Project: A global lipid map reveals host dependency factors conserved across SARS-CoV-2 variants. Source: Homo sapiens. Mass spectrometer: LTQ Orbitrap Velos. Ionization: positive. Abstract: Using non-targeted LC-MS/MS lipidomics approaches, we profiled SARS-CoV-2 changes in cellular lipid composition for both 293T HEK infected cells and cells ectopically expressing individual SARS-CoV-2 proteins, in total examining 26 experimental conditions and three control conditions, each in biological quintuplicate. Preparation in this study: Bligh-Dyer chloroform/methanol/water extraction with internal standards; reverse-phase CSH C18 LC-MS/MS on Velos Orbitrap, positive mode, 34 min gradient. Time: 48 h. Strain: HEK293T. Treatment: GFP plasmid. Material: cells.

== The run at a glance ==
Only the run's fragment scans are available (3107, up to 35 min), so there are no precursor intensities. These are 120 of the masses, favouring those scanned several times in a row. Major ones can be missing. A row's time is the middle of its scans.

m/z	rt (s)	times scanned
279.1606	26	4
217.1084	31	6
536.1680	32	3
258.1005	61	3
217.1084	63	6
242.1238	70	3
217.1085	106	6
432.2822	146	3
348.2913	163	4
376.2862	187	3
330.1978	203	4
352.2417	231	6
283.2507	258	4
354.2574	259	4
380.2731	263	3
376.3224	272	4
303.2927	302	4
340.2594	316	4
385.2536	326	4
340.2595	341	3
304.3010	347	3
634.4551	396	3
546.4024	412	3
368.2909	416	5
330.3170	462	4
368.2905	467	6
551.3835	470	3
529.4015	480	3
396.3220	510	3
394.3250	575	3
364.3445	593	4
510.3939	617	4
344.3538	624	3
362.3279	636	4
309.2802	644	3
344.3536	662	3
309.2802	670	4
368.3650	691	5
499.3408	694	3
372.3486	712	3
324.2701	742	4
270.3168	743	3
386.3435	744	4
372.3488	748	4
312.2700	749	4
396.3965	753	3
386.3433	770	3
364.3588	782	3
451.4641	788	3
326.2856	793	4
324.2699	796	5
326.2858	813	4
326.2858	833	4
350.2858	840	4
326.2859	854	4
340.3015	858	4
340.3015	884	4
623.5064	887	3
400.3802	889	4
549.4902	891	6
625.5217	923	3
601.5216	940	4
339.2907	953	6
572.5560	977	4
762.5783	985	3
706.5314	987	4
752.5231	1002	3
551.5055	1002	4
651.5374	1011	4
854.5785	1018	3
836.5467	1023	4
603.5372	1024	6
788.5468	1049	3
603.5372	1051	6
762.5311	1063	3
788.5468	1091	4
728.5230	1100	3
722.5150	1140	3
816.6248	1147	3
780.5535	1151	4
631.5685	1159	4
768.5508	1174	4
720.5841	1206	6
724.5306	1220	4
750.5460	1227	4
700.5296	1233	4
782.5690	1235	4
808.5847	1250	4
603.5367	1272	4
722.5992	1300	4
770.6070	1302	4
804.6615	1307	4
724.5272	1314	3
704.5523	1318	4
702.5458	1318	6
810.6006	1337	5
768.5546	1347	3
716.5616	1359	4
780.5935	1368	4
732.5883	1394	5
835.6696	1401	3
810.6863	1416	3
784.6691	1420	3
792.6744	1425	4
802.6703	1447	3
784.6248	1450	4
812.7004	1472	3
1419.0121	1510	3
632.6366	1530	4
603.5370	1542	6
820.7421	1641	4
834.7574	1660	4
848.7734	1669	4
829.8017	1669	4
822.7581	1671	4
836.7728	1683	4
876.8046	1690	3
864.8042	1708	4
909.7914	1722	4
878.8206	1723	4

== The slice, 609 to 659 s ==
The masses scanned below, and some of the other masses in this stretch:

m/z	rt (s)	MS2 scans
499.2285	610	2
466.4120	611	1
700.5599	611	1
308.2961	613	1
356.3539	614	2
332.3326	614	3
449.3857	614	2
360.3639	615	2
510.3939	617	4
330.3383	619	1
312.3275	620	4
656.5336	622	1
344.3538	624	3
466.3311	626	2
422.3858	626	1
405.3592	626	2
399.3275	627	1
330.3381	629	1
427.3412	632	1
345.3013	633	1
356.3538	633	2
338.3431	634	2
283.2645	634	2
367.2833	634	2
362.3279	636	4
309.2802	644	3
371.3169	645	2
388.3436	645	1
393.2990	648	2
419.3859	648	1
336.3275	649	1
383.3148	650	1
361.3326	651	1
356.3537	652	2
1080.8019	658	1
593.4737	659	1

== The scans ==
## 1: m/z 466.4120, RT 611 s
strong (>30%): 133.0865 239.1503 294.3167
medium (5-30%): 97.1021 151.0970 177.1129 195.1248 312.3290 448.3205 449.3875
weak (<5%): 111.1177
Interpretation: C25H56NO6+; most likely C25H52O6 as [M+NH4]+. No structure assigned.
Chance of each structure for C25H52O6 [M+NH4]+:
CCCCCCCCCCCCCCCOCCOCCOCCOCCOCCO (0.44)
something else (0.56)
Fragment ions:
239.1503 C10H23O6+
151.0970 C6H15O4+
111.1177 C8H15+
97.1021 C7H13+

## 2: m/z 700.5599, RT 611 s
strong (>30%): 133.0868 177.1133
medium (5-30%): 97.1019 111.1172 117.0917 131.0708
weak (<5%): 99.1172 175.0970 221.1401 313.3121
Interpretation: C36H78NO11+; most likely C36H74O11 as [M+NH4]+. No structure assigned. Class: Organooxygen compounds.
Chance of each structure for C36H74O11 [M+NH4]+:
CCCCCCCCCCCCCCCCOCCOCCOCCOCCOCCOCCOCCOCCOCCOCCO (0.50)
something else (0.50)
Fragment ions:
221.1401 C10H21O5+
177.1133 C8H17O4+
133.0868 C6H13O3+
131.0708 C6H11O3+
117.0917 C6H13O2+
111.1172 C8H15+
99.1172 C7H15+
97.1019 C7H13+

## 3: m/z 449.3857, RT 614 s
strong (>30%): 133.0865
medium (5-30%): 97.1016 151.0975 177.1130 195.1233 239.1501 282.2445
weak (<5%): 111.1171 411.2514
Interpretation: Appears at about the same time as scan 1, and together they fit one molecule, C25H52O6, as [M+NH4]+ there and [M+H]+ here. The ion is then C25H53O6+.
Chance of each structure for C25H52O6 [M+H]+:
CCCCCCCCCCCCCCCOCCOCCOCCOCCOCCO (0.47)
CC(C)CCCC(C)CCCC(C)CCOCCOCCOCCOCCOCCO (0.08)
something else (0.45)
Fragment ions:
239.1501 C10H23O6+
195.1233 C8H19O5+
151.0975 C6H15O4+
97.1016 C7H13+

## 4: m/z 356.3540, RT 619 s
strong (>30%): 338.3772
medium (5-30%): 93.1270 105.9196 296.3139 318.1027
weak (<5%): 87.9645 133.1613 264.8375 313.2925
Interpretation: Best ion formula, uncertain: C22H46NO2+. Much of the strong signal is not assigned to this ion.

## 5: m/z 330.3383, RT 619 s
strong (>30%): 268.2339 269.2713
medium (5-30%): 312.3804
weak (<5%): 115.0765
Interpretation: Best ion formula, uncertain: C20H44NO2+. Much of the strong signal is not assigned to this ion.

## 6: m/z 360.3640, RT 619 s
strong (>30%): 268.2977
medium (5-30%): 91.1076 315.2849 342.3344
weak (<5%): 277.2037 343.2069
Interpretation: Best ion formula, uncertain: C25H46N+.

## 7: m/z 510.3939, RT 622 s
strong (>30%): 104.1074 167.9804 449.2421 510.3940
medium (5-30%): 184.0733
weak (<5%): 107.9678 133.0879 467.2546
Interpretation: Best ion formula, uncertain: C26H57NO6P+. A better scan would help confirm this.

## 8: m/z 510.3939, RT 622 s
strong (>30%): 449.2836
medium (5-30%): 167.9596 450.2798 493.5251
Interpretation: Best ion formula, uncertain: C26H57NO6P+. Much of the strong signal is not assigned to this ion.

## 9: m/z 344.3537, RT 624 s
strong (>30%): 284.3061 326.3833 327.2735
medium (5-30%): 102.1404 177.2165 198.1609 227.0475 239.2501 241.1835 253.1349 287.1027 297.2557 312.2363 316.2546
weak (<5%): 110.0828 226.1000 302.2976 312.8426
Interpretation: Best ion formula, uncertain: C21H46NO2+. Much of the strong signal is not assigned to this ion.

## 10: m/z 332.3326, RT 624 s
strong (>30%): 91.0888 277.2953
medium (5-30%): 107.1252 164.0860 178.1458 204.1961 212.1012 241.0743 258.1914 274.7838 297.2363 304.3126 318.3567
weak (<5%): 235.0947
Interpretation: Best ion formula, uncertain: C23H42N+. A better scan would help confirm this. Much of the strong signal is not assigned to this ion.

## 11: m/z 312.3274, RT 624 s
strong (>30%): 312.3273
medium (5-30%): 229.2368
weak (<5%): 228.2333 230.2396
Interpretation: Best ion formula, uncertain: C20H42NO+. This ion alone may not settle the call.

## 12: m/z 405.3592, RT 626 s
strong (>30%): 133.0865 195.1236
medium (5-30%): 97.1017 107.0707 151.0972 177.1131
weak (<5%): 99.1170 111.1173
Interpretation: C23H49O5+; most likely C23H48O5 as [M+H]+. No structure assigned.
Fragment ions:
195.1236 C8H19O5+
151.0972 C6H15O4+
111.1173 C8H15+
107.0707 C4H11O3+
97.1017 C7H13+

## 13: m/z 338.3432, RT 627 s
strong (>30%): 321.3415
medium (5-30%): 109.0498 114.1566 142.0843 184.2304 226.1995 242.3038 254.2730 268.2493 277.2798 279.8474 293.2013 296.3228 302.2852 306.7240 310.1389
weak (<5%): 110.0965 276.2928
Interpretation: Best ion formula, uncertain: C22H44NO+.
Fragment ions:
110.0965 C7H12N+

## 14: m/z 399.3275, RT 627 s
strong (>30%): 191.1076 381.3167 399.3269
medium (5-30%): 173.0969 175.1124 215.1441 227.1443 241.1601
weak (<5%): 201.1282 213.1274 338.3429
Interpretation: C27H43O2+; most likely C27H42O2 as [M+H]+. No structure assigned. Class: Steroids and steroid derivatives.
Chance of each structure for C27H42O2 [M+H]+:
CC(C)CCCC(C)C1CCC2C3=C(CCC21C)C1(C)CCC(O)CC1=CC3=O (0.44)
CC1=C(C=CC2=CCCC3(C)C2CCC3C(C)CCCC(C)C)CC(O)CC1=O (0.06)
something else (0.50)
Fragment ions:
399.3269 C27H43O2+ precursor
381.3167 C27H41O+ (H2O lost)
241.1601 C17H21O+
227.1443 C16H19O+
215.1441 C15H19O+
213.1274 C15H17O+
201.1282 C14H17O+
191.1076 C12H15O2+
175.1124 C12H15O+
173.0969 C12H13O+

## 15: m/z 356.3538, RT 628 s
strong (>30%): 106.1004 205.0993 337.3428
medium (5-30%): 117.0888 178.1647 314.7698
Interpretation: The ion is C22H46NO2+. Much of the strong signal is not assigned to this ion.

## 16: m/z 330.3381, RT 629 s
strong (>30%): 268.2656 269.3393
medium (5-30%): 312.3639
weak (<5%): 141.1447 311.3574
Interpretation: The ion is C20H44NO2+. A better scan would help confirm this. Much of the strong signal is not assigned to this ion.

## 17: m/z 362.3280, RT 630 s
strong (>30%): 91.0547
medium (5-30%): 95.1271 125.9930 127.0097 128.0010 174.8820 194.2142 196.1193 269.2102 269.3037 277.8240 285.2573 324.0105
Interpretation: Best ion formula, uncertain: C20H44NO4+. A better scan would help confirm this.

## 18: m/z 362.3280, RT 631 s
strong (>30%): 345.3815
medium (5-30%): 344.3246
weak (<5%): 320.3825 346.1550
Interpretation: Best ion formula, uncertain: C20H44NO4+. This ion alone may not settle the call. Much of the strong signal is not assigned to this ion.

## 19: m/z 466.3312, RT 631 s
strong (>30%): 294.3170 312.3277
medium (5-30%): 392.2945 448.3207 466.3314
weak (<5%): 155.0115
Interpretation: C23H49NO6P+; most likely C23H48NO6P as [M+H]+. No structure assigned.
Fragment ions:
466.3314 C23H49NO6P+ precursor
448.3207 C23H47NO5P+ (H2O lost)
392.2945 C20H43NO4P+ (C3H6O2 lost)
312.3277 C20H42NO+
294.3170 C20H40N+

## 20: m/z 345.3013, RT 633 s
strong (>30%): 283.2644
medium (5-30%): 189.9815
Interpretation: Tentatively 2-(2-hydroxyethoxy)ethyl hexadecanoate, CCCCCCCCCCCCCCCC(=O)OCCOCCO or a related isomer (C20H40O4, [M+H]+). A better scan would help confirm this.
Fragment ions:
283.2644 C18H35O2+ (C2H6O2 lost)

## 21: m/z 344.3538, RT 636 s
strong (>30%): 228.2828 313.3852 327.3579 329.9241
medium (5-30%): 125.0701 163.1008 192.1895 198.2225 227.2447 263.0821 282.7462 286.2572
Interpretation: Best ion formula, uncertain: C21H46NO2+. Much of the strong signal is not assigned to this ion.

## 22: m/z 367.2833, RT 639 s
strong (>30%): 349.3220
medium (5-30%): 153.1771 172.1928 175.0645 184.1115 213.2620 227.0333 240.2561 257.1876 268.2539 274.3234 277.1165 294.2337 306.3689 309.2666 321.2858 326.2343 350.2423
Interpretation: Appears at about the same time as scan 20, and together they fit one molecule, C20H40O4, as [M+H]+ there and [M+Na]+ here. So this ion is probably C20H40NaO4+.

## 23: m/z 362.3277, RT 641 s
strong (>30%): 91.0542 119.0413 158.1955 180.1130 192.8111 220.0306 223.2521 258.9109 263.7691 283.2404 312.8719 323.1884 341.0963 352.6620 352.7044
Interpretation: Best ion formula, uncertain: C20H44NO4+.

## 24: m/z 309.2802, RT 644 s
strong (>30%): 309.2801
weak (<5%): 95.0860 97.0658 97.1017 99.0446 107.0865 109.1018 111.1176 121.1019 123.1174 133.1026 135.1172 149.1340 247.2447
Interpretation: The ion is C20H37O2+.
Fragment ions:
309.2801 C20H37O2+ precursor
149.1340 C11H17+
135.1172 C10H15+
133.1026 C10H13+
123.1174 C9H15+
121.1019 C9H13+
111.1176 C8H15+
109.1018 C8H13+
107.0865 C8H11+
99.0446 C5H7O2+
97.1017 C7H13+
97.0658 C6H9O+
95.0860 C7H11+

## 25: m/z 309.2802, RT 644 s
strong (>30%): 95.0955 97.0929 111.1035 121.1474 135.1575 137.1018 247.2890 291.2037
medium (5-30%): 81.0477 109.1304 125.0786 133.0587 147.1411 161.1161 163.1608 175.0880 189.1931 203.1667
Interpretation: Best ion formula, uncertain: C20H37O2+. Much of the strong signal is not assigned to this ion.

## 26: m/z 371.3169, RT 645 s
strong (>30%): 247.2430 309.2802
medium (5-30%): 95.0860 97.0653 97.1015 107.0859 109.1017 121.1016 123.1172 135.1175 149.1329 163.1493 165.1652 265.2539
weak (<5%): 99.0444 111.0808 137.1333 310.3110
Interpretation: C22H43O4+; most likely C22H42O4 as [M+H]+. No structure assigned. Class: Fatty Acyls.
Chance of each structure for C22H42O4 [M+H]+:
2-(2-hydroxyethoxy)ethyl (Z)-octadec-9-enoate, CCCCCCCCC=CCCCCCCCC(=O)OCCOCCO (0.48)
something else (0.52)
Fragment ions:
309.2802 C20H37O2+ (C2H6O2 lost)
265.2539 C18H33O+
165.1652 C12H21+
163.1493 C12H19+
149.1329 C11H17+
137.1333 C10H17+
135.1175 C10H15+
123.1172 C9H15+
121.1016 C9H13+
109.1017 C8H13+
107.0859 C8H11+
97.1015 C7H13+
97.0653 C6H9O+
95.0860 C7H11+

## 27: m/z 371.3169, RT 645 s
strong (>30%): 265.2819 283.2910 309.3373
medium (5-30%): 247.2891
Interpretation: Best ion formula, uncertain: C22H43O4+. A better scan would help confirm this. Much of the strong signal is not assigned to this ion.

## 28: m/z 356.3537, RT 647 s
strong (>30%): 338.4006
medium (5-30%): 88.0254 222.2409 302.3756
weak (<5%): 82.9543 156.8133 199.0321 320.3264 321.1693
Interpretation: Best ion formula, uncertain: C22H46NO2+. Much of the strong signal is not assigned to this ion.

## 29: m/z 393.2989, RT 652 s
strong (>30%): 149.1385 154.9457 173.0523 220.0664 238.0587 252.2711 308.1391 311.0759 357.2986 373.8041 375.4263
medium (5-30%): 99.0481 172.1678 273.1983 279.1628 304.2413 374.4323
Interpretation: Elutes with scan 26, and together they fit one molecule, C22H42O4, as [M+H]+ there and [M+Na]+ here. That would make the ion C22H42NaO4+.

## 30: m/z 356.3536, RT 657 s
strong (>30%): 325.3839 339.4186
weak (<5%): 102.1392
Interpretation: The ion is C22H46NO2+. Much of the strong signal is not assigned to this ion.

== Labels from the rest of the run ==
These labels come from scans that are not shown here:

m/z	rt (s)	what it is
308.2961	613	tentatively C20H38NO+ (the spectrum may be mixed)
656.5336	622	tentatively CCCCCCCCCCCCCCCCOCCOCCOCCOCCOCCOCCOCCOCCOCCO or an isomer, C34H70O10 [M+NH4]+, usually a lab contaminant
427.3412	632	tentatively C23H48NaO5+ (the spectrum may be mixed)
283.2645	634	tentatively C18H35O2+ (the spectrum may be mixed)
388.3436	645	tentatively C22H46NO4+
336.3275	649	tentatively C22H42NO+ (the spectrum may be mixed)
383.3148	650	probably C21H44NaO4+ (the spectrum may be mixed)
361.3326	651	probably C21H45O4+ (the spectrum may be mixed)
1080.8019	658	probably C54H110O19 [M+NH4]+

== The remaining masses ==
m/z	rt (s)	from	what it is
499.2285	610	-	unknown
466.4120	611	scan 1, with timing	probably [M+NH4]+ of the molecule that gives 449.3857 (C25H52O6)
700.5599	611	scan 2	probably C36H74O11 [M+NH4]+
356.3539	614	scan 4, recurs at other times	tentatively C22H46NO2+ (the spectrum may be mixed) (perhaps background, or a peak's tail)
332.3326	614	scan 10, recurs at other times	tentatively C23H42N+ (the spectrum may be mixed) (perhaps background, or a peak's tail)
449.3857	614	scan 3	probably C25H52O6 [M+H]+
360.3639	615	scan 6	tentatively C25H46N+
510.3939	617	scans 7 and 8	tentatively C26H57NO6P+
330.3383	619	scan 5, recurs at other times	tentatively C20H44NO2+ (the spectrum may be mixed) (perhaps background, or a peak's tail)
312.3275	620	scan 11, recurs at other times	tentatively C20H42NO+ (perhaps background, or a peak's tail)
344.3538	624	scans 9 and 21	tentatively C21H46NO2+ (the spectrum may be mixed)
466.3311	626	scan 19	probably C23H48NO6P [M+H]+
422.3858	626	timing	probably [M+NH4]+ of the molecule that gives 405.3592 (C23H48O5)
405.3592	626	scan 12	probably C23H48O5 [M+H]+
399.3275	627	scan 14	probably C27H42O2 [M+H]+
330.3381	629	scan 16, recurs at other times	probably C20H44NO2+ (the spectrum may be mixed) (perhaps background, or a peak's tail)
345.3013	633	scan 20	tentatively 2-(2-hydroxyethoxy)ethyl hexadecanoate or an isomer, C20H40O4 [M+H]+, usually a lab contaminant
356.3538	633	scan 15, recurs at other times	probably C22H46NO2+ (the spectrum may be mixed) (perhaps background, or a peak's tail)
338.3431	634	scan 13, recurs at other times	tentatively C22H44NO+ (perhaps background, or a peak's tail)
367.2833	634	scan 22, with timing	probably [M+Na]+ of the molecule that gives 345.3013 (tentatively 2-(2-hydroxyethoxy)ethyl hexadecanoate or an isomer), usually a lab contaminant
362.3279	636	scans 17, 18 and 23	tentatively C20H44NO4+
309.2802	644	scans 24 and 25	C20H37O2+
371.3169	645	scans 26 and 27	probably C22H42O4 [M+H]+
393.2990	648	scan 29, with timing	probably [M+Na]+ of the molecule that gives 371.3169 (C22H42O4)
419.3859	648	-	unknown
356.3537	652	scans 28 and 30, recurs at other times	tentatively C22H46NO2+ (the spectrum may be mixed) (perhaps background, or a peak's tail)
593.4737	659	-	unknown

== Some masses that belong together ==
- At 614 s, 2 masses probably come from one molecule, C25H52O6: 449.3857 [M+H]+ and 466.4120 [M+NH4]+.
- At 626 s, 2 masses probably come from one molecule, C23H48O5: 405.3592 [M+H]+ and 422.3858 [M+NH4]+.
- At 633 s, 2 masses probably come from one molecule, tentatively 2-(2-hydroxyethoxy)ethyl hexadecanoate or an isomer (C20H40O4), usually a lab contaminant: 345.3013 [M+H]+ and 367.2833 [M+Na]+.
- At 645 s, 2 masses probably come from one molecule, C22H42O4: 371.3169 [M+H]+ and 393.2990 [M+Na]+.